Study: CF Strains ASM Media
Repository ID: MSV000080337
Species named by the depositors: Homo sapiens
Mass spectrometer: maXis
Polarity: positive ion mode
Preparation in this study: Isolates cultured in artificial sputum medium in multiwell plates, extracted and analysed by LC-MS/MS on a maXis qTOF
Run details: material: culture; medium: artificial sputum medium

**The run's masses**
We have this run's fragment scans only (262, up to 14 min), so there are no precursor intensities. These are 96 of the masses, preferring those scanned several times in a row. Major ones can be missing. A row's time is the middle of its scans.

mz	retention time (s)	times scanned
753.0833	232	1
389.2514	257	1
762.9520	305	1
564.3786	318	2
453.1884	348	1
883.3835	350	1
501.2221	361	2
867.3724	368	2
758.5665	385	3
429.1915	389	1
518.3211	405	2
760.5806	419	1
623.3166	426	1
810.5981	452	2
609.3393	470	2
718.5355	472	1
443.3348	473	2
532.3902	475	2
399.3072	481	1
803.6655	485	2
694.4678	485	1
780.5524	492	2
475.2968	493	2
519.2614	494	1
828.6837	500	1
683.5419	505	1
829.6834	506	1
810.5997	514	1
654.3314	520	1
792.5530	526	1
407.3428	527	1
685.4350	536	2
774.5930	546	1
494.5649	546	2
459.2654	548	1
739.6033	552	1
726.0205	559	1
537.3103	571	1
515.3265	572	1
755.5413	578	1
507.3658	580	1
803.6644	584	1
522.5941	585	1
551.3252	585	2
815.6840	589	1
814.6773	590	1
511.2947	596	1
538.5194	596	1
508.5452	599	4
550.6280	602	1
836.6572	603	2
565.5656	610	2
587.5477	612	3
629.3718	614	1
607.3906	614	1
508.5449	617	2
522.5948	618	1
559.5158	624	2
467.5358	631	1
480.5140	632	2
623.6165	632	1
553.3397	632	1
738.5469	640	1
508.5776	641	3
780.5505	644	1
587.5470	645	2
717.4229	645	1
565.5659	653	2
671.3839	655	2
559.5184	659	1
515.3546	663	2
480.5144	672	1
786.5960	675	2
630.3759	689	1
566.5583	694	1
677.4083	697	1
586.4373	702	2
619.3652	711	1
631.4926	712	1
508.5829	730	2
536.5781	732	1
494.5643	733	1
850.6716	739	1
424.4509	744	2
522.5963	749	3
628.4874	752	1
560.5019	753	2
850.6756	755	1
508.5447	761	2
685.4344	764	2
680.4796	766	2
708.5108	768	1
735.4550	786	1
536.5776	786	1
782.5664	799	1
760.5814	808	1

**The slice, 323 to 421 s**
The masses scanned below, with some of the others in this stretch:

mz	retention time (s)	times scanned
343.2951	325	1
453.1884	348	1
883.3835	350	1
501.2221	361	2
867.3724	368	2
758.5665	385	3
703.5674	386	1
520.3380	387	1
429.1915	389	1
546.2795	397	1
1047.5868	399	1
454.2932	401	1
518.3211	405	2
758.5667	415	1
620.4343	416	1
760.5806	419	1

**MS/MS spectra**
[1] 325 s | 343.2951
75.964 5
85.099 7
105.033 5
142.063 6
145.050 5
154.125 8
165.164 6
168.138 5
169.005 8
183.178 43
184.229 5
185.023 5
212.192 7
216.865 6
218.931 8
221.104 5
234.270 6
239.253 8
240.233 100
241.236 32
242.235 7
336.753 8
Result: Composition C19H39N2O3+; not identified further. (p = 0.98) Class: Carboxylic acids and derivatives. A better scan would help confirm this.

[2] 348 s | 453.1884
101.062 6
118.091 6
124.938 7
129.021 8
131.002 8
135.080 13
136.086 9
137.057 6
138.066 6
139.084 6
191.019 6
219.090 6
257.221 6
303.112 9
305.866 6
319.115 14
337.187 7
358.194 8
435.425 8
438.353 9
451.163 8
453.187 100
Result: Ion formula probably C24H30NaO7+.

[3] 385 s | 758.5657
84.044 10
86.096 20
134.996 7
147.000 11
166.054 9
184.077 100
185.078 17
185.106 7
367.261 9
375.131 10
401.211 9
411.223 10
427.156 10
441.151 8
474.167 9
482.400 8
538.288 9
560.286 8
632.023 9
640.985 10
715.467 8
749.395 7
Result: Likely the lipid PC 34:2 (C42H80NO8P, [M+H]+). (p = 0.74)

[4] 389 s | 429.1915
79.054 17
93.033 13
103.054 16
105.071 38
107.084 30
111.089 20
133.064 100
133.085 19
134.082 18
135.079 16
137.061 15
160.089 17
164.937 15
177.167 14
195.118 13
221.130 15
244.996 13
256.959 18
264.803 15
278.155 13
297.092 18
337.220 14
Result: Ion formula probably C24H29O7+. Some main peaks are unassigned, so the spectrum may be mixed.

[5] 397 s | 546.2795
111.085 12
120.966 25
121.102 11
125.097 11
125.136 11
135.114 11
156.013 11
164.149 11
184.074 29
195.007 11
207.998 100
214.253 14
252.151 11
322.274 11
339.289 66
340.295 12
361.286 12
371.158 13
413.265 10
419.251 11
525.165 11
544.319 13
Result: Tentatively the lipid LPS 18:1 (C24H46NO9P, [M+Na]+). (p = 0.57)

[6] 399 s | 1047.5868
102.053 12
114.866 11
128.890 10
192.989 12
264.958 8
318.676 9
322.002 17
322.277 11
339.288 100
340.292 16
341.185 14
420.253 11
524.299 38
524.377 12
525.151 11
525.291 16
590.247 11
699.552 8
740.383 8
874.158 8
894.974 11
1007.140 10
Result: Elutes with scan 5, and together they fit one molecule, C24H46NO9P, as [M+Na]+ there and [2M+H]+ here. Likely the lipid LPS 18:1 (C24H46NO9P, [2M+H]+). This ion alone may not settle the call. (p = 0.71)

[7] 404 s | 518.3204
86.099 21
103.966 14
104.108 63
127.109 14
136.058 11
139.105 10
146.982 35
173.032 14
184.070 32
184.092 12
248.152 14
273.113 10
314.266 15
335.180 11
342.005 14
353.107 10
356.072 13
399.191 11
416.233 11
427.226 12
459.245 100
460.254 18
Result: Neutral losses: C3H9N to 459.245. Peaks explained: 459.245 C21H41NaO7P+, 314.266 C18H36NO3+, 146.982 C2H5NaO4P+, 104.108 C5H14NO+. Likely the lipid LPC 16:0 (C24H50NO7P, [M+Na]+). (p = 0.73)

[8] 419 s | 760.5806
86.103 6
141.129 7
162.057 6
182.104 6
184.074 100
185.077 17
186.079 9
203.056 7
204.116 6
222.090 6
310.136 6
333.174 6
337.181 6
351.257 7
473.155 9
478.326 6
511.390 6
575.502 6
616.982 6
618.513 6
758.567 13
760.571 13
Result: Likely the lipid PC 34:1 (C42H82NO8P, [M+H]+). (p = 0.74)

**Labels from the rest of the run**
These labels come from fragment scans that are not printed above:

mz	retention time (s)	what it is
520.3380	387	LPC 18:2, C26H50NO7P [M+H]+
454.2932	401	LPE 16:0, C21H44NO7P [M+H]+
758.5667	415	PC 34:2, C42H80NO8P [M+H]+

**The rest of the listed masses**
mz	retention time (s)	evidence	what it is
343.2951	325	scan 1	probably C19H39N2O3+
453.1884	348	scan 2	tentatively C24H30NaO7+
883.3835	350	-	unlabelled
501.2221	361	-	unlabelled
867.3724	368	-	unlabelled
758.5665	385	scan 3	likely PC 34:2, C42H80NO8P [M+H]+
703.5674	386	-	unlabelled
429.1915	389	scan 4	tentatively C24H29O7+ (the spectrum may be mixed)
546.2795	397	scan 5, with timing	probably [M+Na]+ of the molecule that gives 1047.5868 (likely LPS 18:1)
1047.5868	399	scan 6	likely LPS 18:1, C24H46NO9P [2M+H]+
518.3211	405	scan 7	likely LPC 16:0, C24H50NO7P [M+Na]+
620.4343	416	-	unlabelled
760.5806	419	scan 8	likely PC 34:1, C42H82NO8P [M+H]+

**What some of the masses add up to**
- At 399 s, 2 masses probably come from one molecule, likely LPS 18:1 (C24H46NO9P): 1047.5868 [2M+H]+ and 546.2795 [M+Na]+.